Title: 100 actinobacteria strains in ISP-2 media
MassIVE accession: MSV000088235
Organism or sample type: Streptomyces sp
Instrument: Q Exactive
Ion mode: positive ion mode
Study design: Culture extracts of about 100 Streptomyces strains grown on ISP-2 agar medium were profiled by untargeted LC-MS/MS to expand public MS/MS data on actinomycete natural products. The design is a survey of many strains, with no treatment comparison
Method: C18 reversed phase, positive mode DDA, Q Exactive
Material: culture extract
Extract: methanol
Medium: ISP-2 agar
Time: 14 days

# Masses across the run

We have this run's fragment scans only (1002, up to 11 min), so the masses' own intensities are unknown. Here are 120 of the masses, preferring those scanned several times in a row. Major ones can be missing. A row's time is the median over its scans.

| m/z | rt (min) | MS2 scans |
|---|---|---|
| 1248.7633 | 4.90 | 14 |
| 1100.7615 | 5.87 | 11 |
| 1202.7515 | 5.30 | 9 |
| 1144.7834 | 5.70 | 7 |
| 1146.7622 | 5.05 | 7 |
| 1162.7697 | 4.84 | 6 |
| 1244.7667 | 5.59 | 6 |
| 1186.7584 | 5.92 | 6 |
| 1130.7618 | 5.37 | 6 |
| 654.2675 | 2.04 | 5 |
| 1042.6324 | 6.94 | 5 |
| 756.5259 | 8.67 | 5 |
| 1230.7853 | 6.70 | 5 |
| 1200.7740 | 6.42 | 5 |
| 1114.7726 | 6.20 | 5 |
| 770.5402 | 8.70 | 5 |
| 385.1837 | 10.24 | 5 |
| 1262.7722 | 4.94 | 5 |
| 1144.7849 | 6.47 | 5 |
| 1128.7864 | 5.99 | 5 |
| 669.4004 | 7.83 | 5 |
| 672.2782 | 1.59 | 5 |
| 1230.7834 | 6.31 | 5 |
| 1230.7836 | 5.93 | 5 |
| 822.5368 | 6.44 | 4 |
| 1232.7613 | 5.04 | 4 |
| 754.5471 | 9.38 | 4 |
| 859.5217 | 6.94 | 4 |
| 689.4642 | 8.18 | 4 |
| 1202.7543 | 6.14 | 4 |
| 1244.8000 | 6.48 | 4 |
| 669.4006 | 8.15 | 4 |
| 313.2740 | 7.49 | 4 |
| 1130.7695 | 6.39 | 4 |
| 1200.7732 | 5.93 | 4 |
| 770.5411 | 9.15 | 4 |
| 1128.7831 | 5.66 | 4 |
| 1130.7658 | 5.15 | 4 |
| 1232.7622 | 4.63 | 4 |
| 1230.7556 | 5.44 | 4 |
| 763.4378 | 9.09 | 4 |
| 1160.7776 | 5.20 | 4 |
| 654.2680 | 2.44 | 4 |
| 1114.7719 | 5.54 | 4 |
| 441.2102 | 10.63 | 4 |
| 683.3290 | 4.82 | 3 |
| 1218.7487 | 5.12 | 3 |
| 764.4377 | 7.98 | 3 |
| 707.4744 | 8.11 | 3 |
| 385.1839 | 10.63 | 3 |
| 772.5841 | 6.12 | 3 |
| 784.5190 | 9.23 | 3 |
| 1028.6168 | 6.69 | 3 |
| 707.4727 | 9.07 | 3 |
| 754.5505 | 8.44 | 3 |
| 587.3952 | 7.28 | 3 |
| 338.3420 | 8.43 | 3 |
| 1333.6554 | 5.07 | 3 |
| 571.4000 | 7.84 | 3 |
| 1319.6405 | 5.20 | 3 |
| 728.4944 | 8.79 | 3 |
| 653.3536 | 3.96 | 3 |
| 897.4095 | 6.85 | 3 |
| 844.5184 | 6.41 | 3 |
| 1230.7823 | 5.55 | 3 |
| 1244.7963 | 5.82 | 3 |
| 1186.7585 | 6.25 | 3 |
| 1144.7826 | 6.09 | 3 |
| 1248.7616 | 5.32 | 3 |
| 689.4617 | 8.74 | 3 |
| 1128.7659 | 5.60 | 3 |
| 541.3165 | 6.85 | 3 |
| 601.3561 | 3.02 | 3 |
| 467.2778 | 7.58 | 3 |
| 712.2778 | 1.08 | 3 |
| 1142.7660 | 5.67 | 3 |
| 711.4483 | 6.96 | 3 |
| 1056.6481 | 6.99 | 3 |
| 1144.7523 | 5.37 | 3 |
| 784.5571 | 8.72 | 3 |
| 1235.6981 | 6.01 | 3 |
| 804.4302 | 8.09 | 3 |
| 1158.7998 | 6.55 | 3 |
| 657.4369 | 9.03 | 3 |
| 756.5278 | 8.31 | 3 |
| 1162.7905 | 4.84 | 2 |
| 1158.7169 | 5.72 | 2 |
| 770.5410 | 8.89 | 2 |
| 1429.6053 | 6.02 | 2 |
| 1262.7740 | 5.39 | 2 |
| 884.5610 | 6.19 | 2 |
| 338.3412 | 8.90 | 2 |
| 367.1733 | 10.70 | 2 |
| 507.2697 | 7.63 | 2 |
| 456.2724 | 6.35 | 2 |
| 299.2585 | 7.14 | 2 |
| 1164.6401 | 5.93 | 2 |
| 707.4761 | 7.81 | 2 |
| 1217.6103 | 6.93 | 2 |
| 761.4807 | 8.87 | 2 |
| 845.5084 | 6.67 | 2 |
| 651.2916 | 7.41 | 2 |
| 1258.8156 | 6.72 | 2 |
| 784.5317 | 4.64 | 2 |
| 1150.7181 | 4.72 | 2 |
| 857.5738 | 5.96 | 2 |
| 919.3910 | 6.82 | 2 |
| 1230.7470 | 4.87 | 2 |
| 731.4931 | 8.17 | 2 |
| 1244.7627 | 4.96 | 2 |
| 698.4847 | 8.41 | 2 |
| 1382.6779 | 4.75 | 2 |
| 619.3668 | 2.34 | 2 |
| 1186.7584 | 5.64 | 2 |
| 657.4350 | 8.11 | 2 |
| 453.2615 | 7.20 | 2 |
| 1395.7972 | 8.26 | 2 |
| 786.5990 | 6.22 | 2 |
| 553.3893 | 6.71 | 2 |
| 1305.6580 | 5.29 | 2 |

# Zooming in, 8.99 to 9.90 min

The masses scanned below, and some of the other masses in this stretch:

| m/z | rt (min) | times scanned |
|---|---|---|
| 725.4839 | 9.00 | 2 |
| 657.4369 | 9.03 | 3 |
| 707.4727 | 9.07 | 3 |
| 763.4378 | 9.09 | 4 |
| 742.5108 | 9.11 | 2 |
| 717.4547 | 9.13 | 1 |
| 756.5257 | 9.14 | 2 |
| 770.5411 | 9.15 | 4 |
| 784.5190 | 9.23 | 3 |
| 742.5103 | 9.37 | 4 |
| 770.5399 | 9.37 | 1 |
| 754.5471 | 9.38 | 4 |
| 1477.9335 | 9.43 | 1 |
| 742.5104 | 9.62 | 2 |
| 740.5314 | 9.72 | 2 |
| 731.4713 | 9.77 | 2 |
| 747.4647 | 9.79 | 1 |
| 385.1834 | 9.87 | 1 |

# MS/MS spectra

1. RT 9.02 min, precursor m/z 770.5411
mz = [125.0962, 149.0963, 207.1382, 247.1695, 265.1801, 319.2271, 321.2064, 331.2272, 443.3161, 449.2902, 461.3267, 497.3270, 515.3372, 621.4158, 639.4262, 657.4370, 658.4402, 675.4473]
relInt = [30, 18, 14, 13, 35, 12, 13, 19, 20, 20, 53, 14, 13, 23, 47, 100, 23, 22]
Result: Likely formula C42H72O11 ([M+NH4]+, ion C42H76NO11+).
Assigned peaks:
- 125.0962 C8H13O+
- 149.0963 C10H13O+
- 207.1382 C13H19O2+
- 247.1695 C16H23O2+
- 265.1801 C16H25O3+
- 319.2271 C20H31O3+
- 321.2064 C19H29O4+
- 331.2272 C21H31O3+
- 449.2902 C26H41O6+
- 461.3267 C28H45O5+
- 639.4262 C39H59O7+
- 657.4370 C39H61O8+
- 675.4473 C39H63O9+

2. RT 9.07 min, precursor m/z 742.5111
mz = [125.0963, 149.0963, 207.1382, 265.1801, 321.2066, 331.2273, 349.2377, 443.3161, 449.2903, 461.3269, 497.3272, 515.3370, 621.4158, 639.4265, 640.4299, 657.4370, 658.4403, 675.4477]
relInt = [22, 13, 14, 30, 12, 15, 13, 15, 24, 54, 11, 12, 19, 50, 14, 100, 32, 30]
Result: Tentatively Nigericin, COC1CC(CC2CCC(C)C(C(C)C(=O)O)O2)OC2(OC(C)(C3CCC(C)(C4OC(C5OC(O)(CO)C(C)CC5C)CC4C)O3)CC2C)C1C (C40H68O11, [M+NH4]+).
Assigned peaks:
- 125.0963 C8H13O+
- 149.0963 C10H13O+
- 207.1382 C13H19O2+
- 265.1801 C16H25O3+
- 321.2066 C19H29O4+
- 331.2273 C21H31O3+
- 349.2377 C21H33O4+
- 449.2903 C26H41O6+
- 461.3269 C28H45O5+
- 639.4265 C39H59O7+
- 657.4370 C39H61O8+
- 675.4477 C39H63O9+
Chance of each structure for C40H68O11 [M+NH4]+:
- Nigericin, COC1CC(CC2CCC(C)C(C(C)C(=O)O)O2)OC2(OC(C)(C3CCC(C)(C4OC(C5OC(O)(CO)C(C)CC5C)CC4C)O3)CC2C)C1C (0.54)
- Abierixin, COC1CC(CC(O)CCC(C)C=C(C)C(=O)O)OC2(OC(C)(C3CCC(C)(C4OC(C5OC(O)(CO)C(C)CC5C)CC4C)O3)CC2C)C1C (0.14)
- none of these (0.32)

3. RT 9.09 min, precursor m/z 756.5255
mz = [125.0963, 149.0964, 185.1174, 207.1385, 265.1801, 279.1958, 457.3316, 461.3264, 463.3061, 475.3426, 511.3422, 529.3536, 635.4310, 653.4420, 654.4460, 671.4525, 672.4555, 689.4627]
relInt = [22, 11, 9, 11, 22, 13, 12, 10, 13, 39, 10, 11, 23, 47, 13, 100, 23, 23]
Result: Tentatively COC1CC(CCC2CCC(C)C(C(C)C(=O)O)O2)OC2(OC(C)(C3CCC(C)(C4OC(C5OC(O)(CO)C(C)CC5C)CC4C)O3)CC2C)C1C or a related isomer (C41H70O11, [M+NH4]+).
Assigned peaks:
- 125.0963 C8H13O+
- 149.0964 C10H13O+
- 185.1174 C10H17O3+
- 207.1385 C13H19O2+
- 265.1801 C16H25O3+
- 279.1958 C17H27O3+
- 461.3264 C28H45O5+
- 463.3061 C27H43O6+
- 475.3426 C29H47O5+
- 653.4420 C40H61O7+
- 671.4525 C40H63O8+
- 689.4627 C40H65O9+

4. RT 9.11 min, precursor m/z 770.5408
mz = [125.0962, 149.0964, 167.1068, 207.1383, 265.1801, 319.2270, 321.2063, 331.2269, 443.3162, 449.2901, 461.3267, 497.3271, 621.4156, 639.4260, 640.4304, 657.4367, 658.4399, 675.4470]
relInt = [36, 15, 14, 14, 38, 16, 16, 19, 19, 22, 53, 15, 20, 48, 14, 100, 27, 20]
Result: Likely formula C42H72O11 ([M+NH4]+, ion C42H76NO11+).
Assigned peaks:
- 125.0962 C8H13O+
- 149.0964 C10H13O+
- 167.1068 C10H15O2+
- 207.1383 C13H19O2+
- 265.1801 C16H25O3+
- 319.2270 C20H31O3+
- 321.2063 C19H29O4+
- 331.2269 C21H31O3+
- 449.2901 C26H41O6+
- 461.3267 C28H45O5+
- 639.4260 C39H59O7+
- 657.4367 C39H61O8+
- 675.4470 C39H63O9+

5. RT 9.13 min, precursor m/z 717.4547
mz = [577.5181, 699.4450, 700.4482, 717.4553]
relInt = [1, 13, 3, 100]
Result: Ion formula probably C39H66NaO10+.
Assigned peaks:
- 699.4450 C39H64NaO9+ (H2O lost)
- 717.4553 C39H66NaO10+ precursor
Chance of each structure for C39H66O10 [M+Na]+:
- COC1CC(C)OC(CCC(C)C(O)C(C)C2OC(=O)C=CC(C)=CCC(O)CC3C=CCC(CC(OC)C(C)C(O)CC(O)C2C)O3)C1 (0.40)
- none of these (0.60)

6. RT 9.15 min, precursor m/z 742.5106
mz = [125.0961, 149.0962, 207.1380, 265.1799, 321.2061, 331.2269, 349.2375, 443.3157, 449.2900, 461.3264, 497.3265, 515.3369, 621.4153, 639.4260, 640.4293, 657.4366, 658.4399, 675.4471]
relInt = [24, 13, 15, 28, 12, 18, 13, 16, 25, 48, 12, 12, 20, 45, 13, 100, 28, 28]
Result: Tentatively Nigericin, COC1CC(CC2CCC(C)C(C(C)C(=O)O)O2)OC2(OC(C)(C3CCC(C)(C4OC(C5OC(O)(CO)C(C)CC5C)CC4C)O3)CC2C)C1C (C40H68O11, [M+NH4]+).
Assigned peaks:
- 125.0961 C8H13O+
- 149.0962 C10H13O+
- 207.1380 C13H19O2+
- 265.1799 C16H25O3+
- 321.2061 C19H29O4+
- 331.2269 C21H31O3+
- 349.2375 C21H33O4+
- 449.2900 C26H41O6+
- 461.3264 C28H45O5+
- 639.4260 C39H59O7+
- 657.4366 C39H61O8+
- 675.4471 C39H63O9+
Chance of each structure for C40H68O11 [M+NH4]+:
- Nigericin, COC1CC(CC2CCC(C)C(C(C)C(=O)O)O2)OC2(OC(C)(C3CCC(C)(C4OC(C5OC(O)(CO)C(C)CC5C)CC4C)O3)CC2C)C1C (0.54)
- Abierixin, COC1CC(CC(O)CCC(C)C=C(C)C(=O)O)OC2(OC(C)(C3CCC(C)(C4OC(C5OC(O)(CO)C(C)CC5C)CC4C)O3)CC2C)C1C (0.14)
- none of these (0.32)

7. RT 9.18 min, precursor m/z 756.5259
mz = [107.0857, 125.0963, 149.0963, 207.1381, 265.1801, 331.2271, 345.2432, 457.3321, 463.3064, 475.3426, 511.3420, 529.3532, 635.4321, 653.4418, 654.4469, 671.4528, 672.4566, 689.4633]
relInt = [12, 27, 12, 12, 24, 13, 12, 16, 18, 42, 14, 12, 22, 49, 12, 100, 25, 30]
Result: Tentatively COC1CC(CCC2CCC(C)C(C(C)C(=O)O)O2)OC2(OC(C)(C3CCC(C)(C4OC(C5OC(O)(CO)C(C)CC5C)CC4C)O3)CC2C)C1C or a related isomer (C41H70O11, [M+NH4]+).
Assigned peaks:
- 107.0857 C8H11+
- 125.0963 C8H13O+
- 149.0963 C10H13O+
- 207.1381 C13H19O2+
- 265.1801 C16H25O3+
- 331.2271 C21H31O3+
- 345.2432 C22H33O3+
- 463.3064 C27H43O6+
- 475.3426 C29H47O5+
- 653.4418 C40H61O7+
- 671.4528 C40H63O8+
- 689.4633 C40H65O9+

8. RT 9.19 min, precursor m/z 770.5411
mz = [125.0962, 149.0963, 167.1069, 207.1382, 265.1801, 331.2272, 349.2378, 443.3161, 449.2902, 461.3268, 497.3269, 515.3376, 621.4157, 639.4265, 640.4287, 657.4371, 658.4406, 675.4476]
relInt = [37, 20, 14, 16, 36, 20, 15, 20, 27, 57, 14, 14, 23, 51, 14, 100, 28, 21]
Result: Likely formula C42H72O11 ([M+NH4]+, ion C42H76NO11+).
Assigned peaks:
- 125.0962 C8H13O+
- 149.0963 C10H13O+
- 167.1069 C10H15O2+
- 207.1382 C13H19O2+
- 265.1801 C16H25O3+
- 331.2272 C21H31O3+
- 349.2378 C21H33O4+
- 449.2902 C26H41O6+
- 461.3268 C28H45O5+
- 639.4265 C39H59O7+
- 657.4371 C39H61O8+
- 675.4476 C39H63O9+

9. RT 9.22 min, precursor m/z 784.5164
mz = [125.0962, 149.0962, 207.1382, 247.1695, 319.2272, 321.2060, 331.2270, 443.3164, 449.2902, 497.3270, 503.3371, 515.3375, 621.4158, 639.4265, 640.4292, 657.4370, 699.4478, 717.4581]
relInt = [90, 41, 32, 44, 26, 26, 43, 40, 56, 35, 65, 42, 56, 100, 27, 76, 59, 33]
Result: Tentatively COC1CC(CC2CCC(C)C(C(C)C(=O)O)O2)OC2(OC(C)(C3CCC(C)(C4OC(C5OC(O)(COC(C)=O)C(C)CC5C)CC4C)O3)CC2C)C1C or a related isomer (C42H70O12, [M+NH4]+).
Assigned peaks:
- 125.0962 C8H13O+
- 149.0962 C10H13O+
- 207.1382 C13H19O2+
- 247.1695 C16H23O2+
- 319.2272 C20H31O3+
- 321.2060 C19H29O4+
- 331.2270 C21H31O3+
- 443.3164 C28H43O4+
- 449.2902 C26H41O6+
- 503.3371 C30H47O6+
- 621.4158 C39H57O6+
- 639.4265 C39H59O7+
- 657.4370 C39H61O8+
- 699.4478 C41H63O9+
- 717.4581 C41H65O10+
Chance of each structure for C42H70O12 [M+NH4]+:
- COC1CC(CC2CCC(C)C(C(C)C(=O)O)O2)OC2(OC(C)(C3CCC(C)(C4OC(C5OC(O)(COC(C)=O)C(C)CC5C)CC4C)O3)CC2C)C1C (0.13)
- none of these (0.87)

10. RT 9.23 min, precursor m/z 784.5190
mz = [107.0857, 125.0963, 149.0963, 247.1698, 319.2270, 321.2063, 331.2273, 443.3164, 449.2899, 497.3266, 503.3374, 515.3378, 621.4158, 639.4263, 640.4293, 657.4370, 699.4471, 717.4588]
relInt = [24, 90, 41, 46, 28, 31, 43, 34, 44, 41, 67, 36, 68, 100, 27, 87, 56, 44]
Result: Tentatively COC1CC(CC2CCC(C)C(C(C)C(=O)O)O2)OC2(OC(C)(C3CCC(C)(C4OC(C5OC(O)(COC(C)=O)C(C)CC5C)CC4C)O3)CC2C)C1C or a related isomer (C42H70O12, [M+NH4]+).
Assigned peaks:
- 107.0857 C8H11+
- 125.0963 C8H13O+
- 149.0963 C10H13O+
- 247.1698 C16H23O2+
- 319.2270 C20H31O3+
- 321.2063 C19H29O4+
- 331.2273 C21H31O3+
- 443.3164 C28H43O4+
- 449.2899 C26H41O6+
- 503.3374 C30H47O6+
- 621.4158 C39H57O6+
- 639.4263 C39H59O7+
- 657.4370 C39H61O8+
- 699.4471 C41H63O9+
- 717.4588 C41H65O10+
Chance of each structure for C42H70O12 [M+NH4]+:
- COC1CC(CC2CCC(C)C(C(C)C(=O)O)O2)OC2(OC(C)(C3CCC(C)(C4OC(C5OC(O)(COC(C)=O)C(C)CC5C)CC4C)O3)CC2C)C1C (0.13)
- none of these (0.87)

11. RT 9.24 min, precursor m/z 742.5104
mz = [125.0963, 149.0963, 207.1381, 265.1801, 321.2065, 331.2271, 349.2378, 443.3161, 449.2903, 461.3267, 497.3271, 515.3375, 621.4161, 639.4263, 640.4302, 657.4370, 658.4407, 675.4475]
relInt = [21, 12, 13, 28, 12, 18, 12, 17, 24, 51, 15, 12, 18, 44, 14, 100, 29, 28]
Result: Tentatively Nigericin, COC1CC(CC2CCC(C)C(C(C)C(=O)O)O2)OC2(OC(C)(C3CCC(C)(C4OC(C5OC(O)(CO)C(C)CC5C)CC4C)O3)CC2C)C1C (C40H68O11, [M+NH4]+).
Assigned peaks:
- 125.0963 C8H13O+
- 149.0963 C10H13O+
- 207.1381 C13H19O2+
- 265.1801 C16H25O3+
- 321.2065 C19H29O4+
- 331.2271 C21H31O3+
- 349.2378 C21H33O4+
- 449.2903 C26H41O6+
- 461.3267 C28H45O5+
- 639.4263 C39H59O7+
- 657.4370 C39H61O8+
- 675.4475 C39H63O9+
Chance of each structure for C40H68O11 [M+NH4]+:
- Nigericin, COC1CC(CC2CCC(C)C(C(C)C(=O)O)O2)OC2(OC(C)(C3CCC(C)(C4OC(C5OC(O)(CO)C(C)CC5C)CC4C)O3)CC2C)C1C (0.54)
- Abierixin, COC1CC(CC(O)CCC(C)C=C(C)C(=O)O)OC2(OC(C)(C3CCC(C)(C4OC(C5OC(O)(CO)C(C)CC5C)CC4C)O3)CC2C)C1C (0.14)
- none of these (0.32)

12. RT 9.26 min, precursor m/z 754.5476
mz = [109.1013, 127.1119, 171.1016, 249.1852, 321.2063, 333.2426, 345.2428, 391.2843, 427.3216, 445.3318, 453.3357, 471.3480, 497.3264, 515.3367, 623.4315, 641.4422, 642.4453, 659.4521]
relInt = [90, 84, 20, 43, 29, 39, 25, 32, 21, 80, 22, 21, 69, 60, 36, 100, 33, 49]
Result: Likely formula C42H72O10 ([M+NH4]+, ion C42H76NO10+).
Assigned peaks:
- 109.1013 C8H13+
- 127.1119 C8H15O+
- 171.1016 C9H15O3+
- 249.1852 C16H25O2+
- 321.2063 C19H29O4+
- 333.2426 C21H33O3+
- 345.2428 C22H33O3+
- 391.2843 C24H39O4+
- 445.3318 C28H45O4+
- 623.4315 C39H59O6+
- 641.4422 C39H61O7+
- 659.4521 C39H63O8+

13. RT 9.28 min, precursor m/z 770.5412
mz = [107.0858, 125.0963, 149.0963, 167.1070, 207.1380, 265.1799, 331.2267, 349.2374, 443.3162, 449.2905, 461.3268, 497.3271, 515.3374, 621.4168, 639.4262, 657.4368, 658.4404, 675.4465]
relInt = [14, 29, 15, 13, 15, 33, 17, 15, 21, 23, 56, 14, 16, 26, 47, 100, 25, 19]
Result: Likely formula C42H72O11 ([M+NH4]+, ion C42H76NO11+).
Assigned peaks:
- 107.0858 C8H11+
- 125.0963 C8H13O+
- 149.0963 C10H13O+
- 167.1070 C10H15O2+
- 207.1380 C13H19O2+
- 265.1799 C16H25O3+
- 331.2267 C21H31O3+
- 349.2374 C21H33O4+
- 449.2905 C26H41O6+
- 461.3268 C28H45O5+
- 639.4262 C39H59O7+
- 657.4368 C39H61O8+
- 675.4465 C39H63O9+

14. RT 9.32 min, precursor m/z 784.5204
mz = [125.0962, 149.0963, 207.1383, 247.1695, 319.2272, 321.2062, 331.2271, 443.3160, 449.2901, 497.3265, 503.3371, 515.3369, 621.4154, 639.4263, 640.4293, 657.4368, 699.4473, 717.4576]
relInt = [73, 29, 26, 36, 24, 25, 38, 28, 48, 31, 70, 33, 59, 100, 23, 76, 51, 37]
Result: Tentatively COC1CC(CC2CCC(C)C(C(C)C(=O)O)O2)OC2(OC(C)(C3CCC(C)(C4OC(C5OC(O)(COC(C)=O)C(C)CC5C)CC4C)O3)CC2C)C1C or a related isomer (C42H70O12, [M+NH4]+).
Assigned peaks:
- 125.0962 C8H13O+
- 149.0963 C10H13O+
- 207.1383 C13H19O2+
- 247.1695 C16H23O2+
- 319.2272 C20H31O3+
- 321.2062 C19H29O4+
- 331.2271 C21H31O3+
- 443.3160 C28H43O4+
- 449.2901 C26H41O6+
- 503.3371 C30H47O6+
- 621.4154 C39H57O6+
- 639.4263 C39H59O7+
- 657.4368 C39H61O8+
- 699.4473 C41H63O9+
- 717.4576 C41H65O10+
Chance of each structure for C42H70O12 [M+NH4]+:
- COC1CC(CC2CCC(C)C(C(C)C(=O)O)O2)OC2(OC(C)(C3CCC(C)(C4OC(C5OC(O)(COC(C)=O)C(C)CC5C)CC4C)O3)CC2C)C1C (0.13)
- none of these (0.87)

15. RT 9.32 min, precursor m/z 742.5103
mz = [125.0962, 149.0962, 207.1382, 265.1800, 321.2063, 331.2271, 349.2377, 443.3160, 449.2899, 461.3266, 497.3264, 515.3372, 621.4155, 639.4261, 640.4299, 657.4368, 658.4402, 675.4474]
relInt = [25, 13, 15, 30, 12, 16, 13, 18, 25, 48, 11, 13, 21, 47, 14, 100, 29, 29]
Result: Tentatively Nigericin, COC1CC(CC2CCC(C)C(C(C)C(=O)O)O2)OC2(OC(C)(C3CCC(C)(C4OC(C5OC(O)(CO)C(C)CC5C)CC4C)O3)CC2C)C1C (C40H68O11, [M+NH4]+).
Assigned peaks:
- 125.0962 C8H13O+
- 149.0962 C10H13O+
- 207.1382 C13H19O2+
- 265.1800 C16H25O3+
- 321.2063 C19H29O4+
- 331.2271 C21H31O3+
- 349.2377 C21H33O4+
- 449.2899 C26H41O6+
- 461.3266 C28H45O5+
- 639.4261 C39H59O7+
- 657.4368 C39H61O8+
- 675.4474 C39H63O9+
Chance of each structure for C40H68O11 [M+NH4]+:
- Nigericin, COC1CC(CC2CCC(C)C(C(C)C(=O)O)O2)OC2(OC(C)(C3CCC(C)(C4OC(C5OC(O)(CO)C(C)CC5C)CC4C)O3)CC2C)C1C (0.54)
- Abierixin, COC1CC(CC(O)CCC(C)C=C(C)C(=O)O)OC2(OC(C)(C3CCC(C)(C4OC(C5OC(O)(CO)C(C)CC5C)CC4C)O3)CC2C)C1C (0.14)
- none of these (0.32)

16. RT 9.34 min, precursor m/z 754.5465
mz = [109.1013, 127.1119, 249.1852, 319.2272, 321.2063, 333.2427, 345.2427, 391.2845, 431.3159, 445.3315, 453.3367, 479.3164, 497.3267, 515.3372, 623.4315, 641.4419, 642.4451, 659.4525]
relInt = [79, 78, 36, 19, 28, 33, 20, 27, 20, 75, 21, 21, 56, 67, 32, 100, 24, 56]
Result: Likely formula C42H72O10 ([M+NH4]+, ion C42H76NO10+).
Assigned peaks:
- 109.1013 C8H13+
- 127.1119 C8H15O+
- 249.1852 C16H25O2+
- 319.2272 C20H31O3+
- 321.2063 C19H29O4+
- 333.2427 C21H33O3+
- 345.2427 C22H33O3+
- 391.2845 C24H39O4+
- 431.3159 C27H43O4+
- 445.3315 C28H45O4+
- 623.4315 C39H59O6+
- 641.4419 C39H61O7+
- 659.4525 C39H63O8+

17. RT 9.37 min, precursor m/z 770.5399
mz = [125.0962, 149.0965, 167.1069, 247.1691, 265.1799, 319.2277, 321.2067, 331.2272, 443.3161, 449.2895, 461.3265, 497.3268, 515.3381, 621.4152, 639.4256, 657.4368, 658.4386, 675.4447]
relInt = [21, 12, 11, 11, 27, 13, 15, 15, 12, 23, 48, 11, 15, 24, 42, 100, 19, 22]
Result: Likely formula C42H72O11 ([M+NH4]+, ion C42H76NO11+).
Assigned peaks:
- 125.0962 C8H13O+
- 149.0965 C10H13O+
- 167.1069 C10H15O2+
- 247.1691 C16H23O2+
- 265.1799 C16H25O3+
- 319.2277 C20H31O3+
- 321.2067 C19H29O4+
- 331.2272 C21H31O3+
- 449.2895 C26H41O6+
- 461.3265 C28H45O5+
- 639.4256 C39H59O7+
- 657.4368 C39H61O8+
- 675.4447 C39H63O9+

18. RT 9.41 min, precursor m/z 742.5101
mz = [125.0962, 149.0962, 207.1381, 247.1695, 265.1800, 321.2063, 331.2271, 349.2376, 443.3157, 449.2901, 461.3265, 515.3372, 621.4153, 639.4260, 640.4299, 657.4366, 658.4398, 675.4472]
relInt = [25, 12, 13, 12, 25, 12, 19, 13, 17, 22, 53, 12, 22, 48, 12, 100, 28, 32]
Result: Tentatively Nigericin, COC1CC(CC2CCC(C)C(C(C)C(=O)O)O2)OC2(OC(C)(C3CCC(C)(C4OC(C5OC(O)(CO)C(C)CC5C)CC4C)O3)CC2C)C1C (C40H68O11, [M+NH4]+).
Assigned peaks:
- 125.0962 C8H13O+
- 149.0962 C10H13O+
- 207.1381 C13H19O2+
- 247.1695 C16H23O2+
- 265.1800 C16H25O3+
- 321.2063 C19H29O4+
- 331.2271 C21H31O3+
- 349.2376 C21H33O4+
- 449.2901 C26H41O6+
- 461.3265 C28H45O5+
- 639.4260 C39H59O7+
- 657.4366 C39H61O8+
- 675.4472 C39H63O9+
Chance of each structure for C40H68O11 [M+NH4]+:
- Nigericin, COC1CC(CC2CCC(C)C(C(C)C(=O)O)O2)OC2(OC(C)(C3CCC(C)(C4OC(C5OC(O)(CO)C(C)CC5C)CC4C)O3)CC2C)C1C (0.54)
- Abierixin, COC1CC(CC(O)CCC(C)C=C(C)C(=O)O)OC2(OC(C)(C3CCC(C)(C4OC(C5OC(O)(CO)C(C)CC5C)CC4C)O3)CC2C)C1C (0.14)
- none of these (0.32)

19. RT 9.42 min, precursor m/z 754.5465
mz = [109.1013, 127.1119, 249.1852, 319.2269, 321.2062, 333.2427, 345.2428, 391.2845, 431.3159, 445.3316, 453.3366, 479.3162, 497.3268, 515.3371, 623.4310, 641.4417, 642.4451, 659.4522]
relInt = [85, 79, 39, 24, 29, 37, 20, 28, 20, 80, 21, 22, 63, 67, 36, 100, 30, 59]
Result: Likely formula C42H72O10 ([M+NH4]+, ion C42H76NO10+).
Assigned peaks:
- 109.1013 C8H13+
- 127.1119 C8H15O+
- 249.1852 C16H25O2+
- 319.2269 C20H31O3+
- 321.2062 C19H29O4+
- 333.2427 C21H33O3+
- 345.2428 C22H33O3+
- 391.2845 C24H39O4+
- 431.3159 C27H43O4+
- 445.3316 C28H45O4+
- 623.4310 C39H59O6+
- 641.4417 C39H61O7+
- 659.4522 C39H63O8+

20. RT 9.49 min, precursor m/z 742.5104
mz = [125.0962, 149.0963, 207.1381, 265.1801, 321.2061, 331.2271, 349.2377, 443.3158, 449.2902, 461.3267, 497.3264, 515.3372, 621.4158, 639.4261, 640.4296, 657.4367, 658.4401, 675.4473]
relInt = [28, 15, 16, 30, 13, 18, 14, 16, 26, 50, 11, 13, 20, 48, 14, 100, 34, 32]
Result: Tentatively Nigericin, COC1CC(CC2CCC(C)C(C(C)C(=O)O)O2)OC2(OC(C)(C3CCC(C)(C4OC(C5OC(O)(CO)C(C)CC5C)CC4C)O3)CC2C)C1C (C40H68O11, [M+NH4]+).
Assigned peaks:
- 125.0962 C8H13O+
- 149.0963 C10H13O+
- 207.1381 C13H19O2+
- 265.1801 C16H25O3+
- 321.2061 C19H29O4+
- 331.2271 C21H31O3+
- 349.2377 C21H33O4+
- 449.2902 C26H41O6+
- 461.3267 C28H45O5+
- 639.4261 C39H59O7+
- 657.4367 C39H61O8+
- 675.4473 C39H63O9+
Chance of each structure for C40H68O11 [M+NH4]+:
- Nigericin, COC1CC(CC2CCC(C)C(C(C)C(=O)O)O2)OC2(OC(C)(C3CCC(C)(C4OC(C5OC(O)(CO)C(C)CC5C)CC4C)O3)CC2C)C1C (0.54)
- Abierixin, COC1CC(CC(O)CCC(C)C=C(C)C(=O)O)OC2(OC(C)(C3CCC(C)(C4OC(C5OC(O)(CO)C(C)CC5C)CC4C)O3)CC2C)C1C (0.14)
- none of these (0.32)

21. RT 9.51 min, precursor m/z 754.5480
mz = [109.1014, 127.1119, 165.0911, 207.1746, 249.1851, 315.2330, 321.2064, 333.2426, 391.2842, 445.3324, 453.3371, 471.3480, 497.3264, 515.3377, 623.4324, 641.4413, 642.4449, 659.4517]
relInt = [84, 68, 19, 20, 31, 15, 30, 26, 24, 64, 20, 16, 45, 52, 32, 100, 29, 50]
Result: Likely formula C42H72O10 ([M+NH4]+, ion C42H76NO10+).
Assigned peaks:
- 109.1014 C8H13+
- 127.1119 C8H15O+
- 165.0911 C10H13O2+
- 207.1746 C14H23O+
- 249.1851 C16H25O2+
- 315.2330 C21H31O2+
- 321.2064 C19H29O4+
- 333.2426 C21H33O3+
- 391.2842 C24H39O4+
- 445.3324 C28H45O4+
- 623.4324 C39H59O6+
- 641.4413 C39H61O7+
- 659.4517 C39H63O8+

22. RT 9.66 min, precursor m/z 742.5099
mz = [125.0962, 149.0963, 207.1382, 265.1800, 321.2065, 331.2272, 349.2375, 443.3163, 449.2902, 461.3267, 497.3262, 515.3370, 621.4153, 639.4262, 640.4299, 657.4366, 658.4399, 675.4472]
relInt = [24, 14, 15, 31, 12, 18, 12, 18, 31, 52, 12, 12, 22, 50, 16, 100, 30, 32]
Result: Tentatively Nigericin, COC1CC(CC2CCC(C)C(C(C)C(=O)O)O2)OC2(OC(C)(C3CCC(C)(C4OC(C5OC(O)(CO)C(C)CC5C)CC4C)O3)CC2C)C1C (C40H68O11, [M+NH4]+).
Assigned peaks:
- 125.0962 C8H13O+
- 149.0963 C10H13O+
- 207.1382 C13H19O2+
- 265.1800 C16H25O3+
- 321.2065 C19H29O4+
- 331.2272 C21H31O3+
- 349.2375 C21H33O4+
- 449.2902 C26H41O6+
- 461.3267 C28H45O5+
- 639.4262 C39H59O7+
- 657.4366 C39H61O8+
- 675.4472 C39H63O9+
Chance of each structure for C40H68O11 [M+NH4]+:
- Nigericin, COC1CC(CC2CCC(C)C(C(C)C(=O)O)O2)OC2(OC(C)(C3CCC(C)(C4OC(C5OC(O)(CO)C(C)CC5C)CC4C)O3)CC2C)C1C (0.54)
- Abierixin, COC1CC(CC(O)CCC(C)C=C(C)C(=O)O)OC2(OC(C)(C3CCC(C)(C4OC(C5OC(O)(CO)C(C)CC5C)CC4C)O3)CC2C)C1C (0.14)
- none of these (0.32)

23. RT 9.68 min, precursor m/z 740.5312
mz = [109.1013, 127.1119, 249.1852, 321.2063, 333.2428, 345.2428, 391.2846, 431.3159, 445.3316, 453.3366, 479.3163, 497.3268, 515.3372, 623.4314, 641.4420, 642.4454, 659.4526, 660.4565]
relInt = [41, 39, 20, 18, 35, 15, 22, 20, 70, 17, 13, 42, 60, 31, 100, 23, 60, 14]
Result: Likely formula C41H70O10 ([M+NH4]+, ion C41H74NO10+).
Assigned peaks:
- 109.1013 C8H13+
- 127.1119 C8H15O+
- 249.1852 C16H25O2+
- 321.2063 C19H29O4+
- 333.2428 C21H33O3+
- 345.2428 C22H33O3+
- 391.2846 C24H39O4+
- 431.3159 C27H43O4+
- 445.3316 C28H45O4+
- 623.4314 C39H59O6+
- 641.4420 C39H61O7+
- 659.4526 C39H63O8+

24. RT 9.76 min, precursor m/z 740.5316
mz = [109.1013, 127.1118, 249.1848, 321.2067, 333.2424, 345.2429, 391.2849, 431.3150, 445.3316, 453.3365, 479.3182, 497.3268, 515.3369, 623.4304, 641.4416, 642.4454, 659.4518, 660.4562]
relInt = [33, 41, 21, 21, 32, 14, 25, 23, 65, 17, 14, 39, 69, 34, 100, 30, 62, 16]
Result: Likely formula C41H70O10 ([M+NH4]+, ion C41H74NO10+).
Assigned peaks:
- 109.1013 C8H13+
- 127.1118 C8H15O+
- 249.1848 C16H25O2+
- 321.2067 C19H29O4+
- 333.2424 C21H33O3+
- 345.2429 C22H33O3+
- 391.2849 C24H39O4+
- 431.3150 C27H43O4+
- 445.3316 C28H45O4+
- 623.4304 C39H59O6+
- 641.4416 C39H61O7+
- 659.4518 C39H63O8+

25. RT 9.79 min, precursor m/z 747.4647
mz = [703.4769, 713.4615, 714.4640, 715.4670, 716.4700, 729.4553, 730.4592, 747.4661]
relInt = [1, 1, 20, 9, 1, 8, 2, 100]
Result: Composition C40H68NaO11+; not identified further. This ion alone may not settle the call.

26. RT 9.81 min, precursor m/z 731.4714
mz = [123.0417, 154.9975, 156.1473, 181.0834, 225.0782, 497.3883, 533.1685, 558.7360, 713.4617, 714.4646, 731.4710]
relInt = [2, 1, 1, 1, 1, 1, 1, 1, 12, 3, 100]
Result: Likely formula C40H68O10 ([M+Na]+, ion C40H68NaO10+).
Assigned peaks:
- 123.0417 C5H8NaO2+
- 181.0834 C8H14NaO3+
- 713.4617 C40H66NaO9+ (H2O lost)
- 731.4710 C40H68NaO10+ precursor
Chance of each structure for C40H68O10 [M+Na]+:
- COC1CC(CC2CCC(C)C(C(C)C=O)O2)OC2(OC(C)(C3CCC(C)(C4OC(C5OC(O)(CO)C(C)CC5C)CC4C)O3)CC2C)C1C (0.06)
- Ushikulide A, CCC(O)CC1OC2(CCC1C)CC1OC(=O)C=CC(C)C(O)C(C)C(O)CC(O)C(C)(O)CCCC=CC(CC(C)C)C(=O)CC(O2)C1C (0.06)
- COC1CC(CC2CCC(C)C(C(C)C(=O)O)O2)OC2(OC(C)(C3CCC(C)(C4OC(C5OC(O)(O)C(C)CC5C)CC4C)C3)CC2C)C1C (0.04)
- none of these (0.84)

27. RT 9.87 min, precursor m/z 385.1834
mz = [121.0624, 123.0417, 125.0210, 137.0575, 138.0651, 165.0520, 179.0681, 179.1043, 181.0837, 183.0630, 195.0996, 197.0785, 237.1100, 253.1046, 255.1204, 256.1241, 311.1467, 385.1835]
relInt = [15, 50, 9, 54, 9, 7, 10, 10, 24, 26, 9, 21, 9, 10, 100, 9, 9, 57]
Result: Ion formula probably C17H30NaO8+.
Assigned peaks:
- 121.0624 C6H10NaO+
- 123.0417 C5H8NaO2+
- 125.0210 C4H6NaO3+
- 137.0575 C6H10NaO2+
- 165.0520 C7H10NaO3+
- 179.0681 C8H12NaO3+
- 179.1043 C9H16NaO2+
- 181.0837 C8H14NaO3+
- 183.0630 C7H12NaO4+
- 195.0996 C9H16NaO3+
- 197.0785 C8H14NaO4+
- 237.1100 C11H18NaO4+
- 253.1046 C11H18NaO5+
- 255.1204 C11H20NaO5+
- 311.1467 C14H24NaO6+ (C3H6O2 lost)
- 385.1835 C17H30NaO8+ precursor

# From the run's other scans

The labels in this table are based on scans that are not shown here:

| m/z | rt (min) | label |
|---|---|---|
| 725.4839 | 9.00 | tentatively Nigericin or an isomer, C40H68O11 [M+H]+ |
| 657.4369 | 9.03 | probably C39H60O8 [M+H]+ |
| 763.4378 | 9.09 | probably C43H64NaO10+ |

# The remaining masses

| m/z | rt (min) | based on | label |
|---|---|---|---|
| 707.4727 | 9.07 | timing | probably [M+H-H2O]+ of the molecule that gives 725.4839 (tentatively Nigericin or an isomer) |
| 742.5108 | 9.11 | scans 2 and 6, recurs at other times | tentatively Nigericin, C40H68O11 [M+NH4]+ (perhaps background, or a peak's tail) |
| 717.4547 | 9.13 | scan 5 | tentatively C39H66NaO10+ |
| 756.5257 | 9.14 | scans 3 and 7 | tentatively COC1CC(CCC2CCC(C)C(C(C)C(=O)O)O2)OC2(OC(C)(C3CCC(C)(C4OC(C5OC(O)(CO)C(C)CC5C)CC4C)O3)CC2C)C1C or an isomer, C41H70O11 [M+NH4]+ |
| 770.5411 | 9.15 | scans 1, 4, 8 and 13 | probably C42H72O11 [M+NH4]+ |
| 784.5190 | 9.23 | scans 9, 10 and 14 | tentatively COC1CC(CC2CCC(C)C(C(C)C(=O)O)O2)OC2(OC(C)(C3CCC(C)(C4OC(C5OC(O)(COC(C)=O)C(C)CC5C)CC4C)O3)CC2C)C1C or an isomer, C42H70O12 [M+NH4]+ |
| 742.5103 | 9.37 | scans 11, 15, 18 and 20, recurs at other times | tentatively Nigericin, C40H68O11 [M+NH4]+ (perhaps background, or a peak's tail) |
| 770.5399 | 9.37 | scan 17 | probably C42H72O11 [M+NH4]+ |
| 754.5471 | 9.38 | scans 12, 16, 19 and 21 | probably C42H72O10 [M+NH4]+ |
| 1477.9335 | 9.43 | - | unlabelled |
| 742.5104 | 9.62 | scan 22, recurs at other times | tentatively Nigericin, C40H68O11 [M+NH4]+ (perhaps background, or a peak's tail) |
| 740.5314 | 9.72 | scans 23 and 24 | probably C41H70O10 [M+NH4]+ |
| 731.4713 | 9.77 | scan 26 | probably C40H68O10 [M+Na]+ |
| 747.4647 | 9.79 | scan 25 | probably C40H68NaO11+ |
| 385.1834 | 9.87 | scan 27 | tentatively C17H30NaO8+ |

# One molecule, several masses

- At 9.00 min, 2 masses probably come from one molecule, tentatively Nigericin or an isomer (C40H68O11): 725.4839 [M+H]+ and 707.4727 [M+H-H2O]+.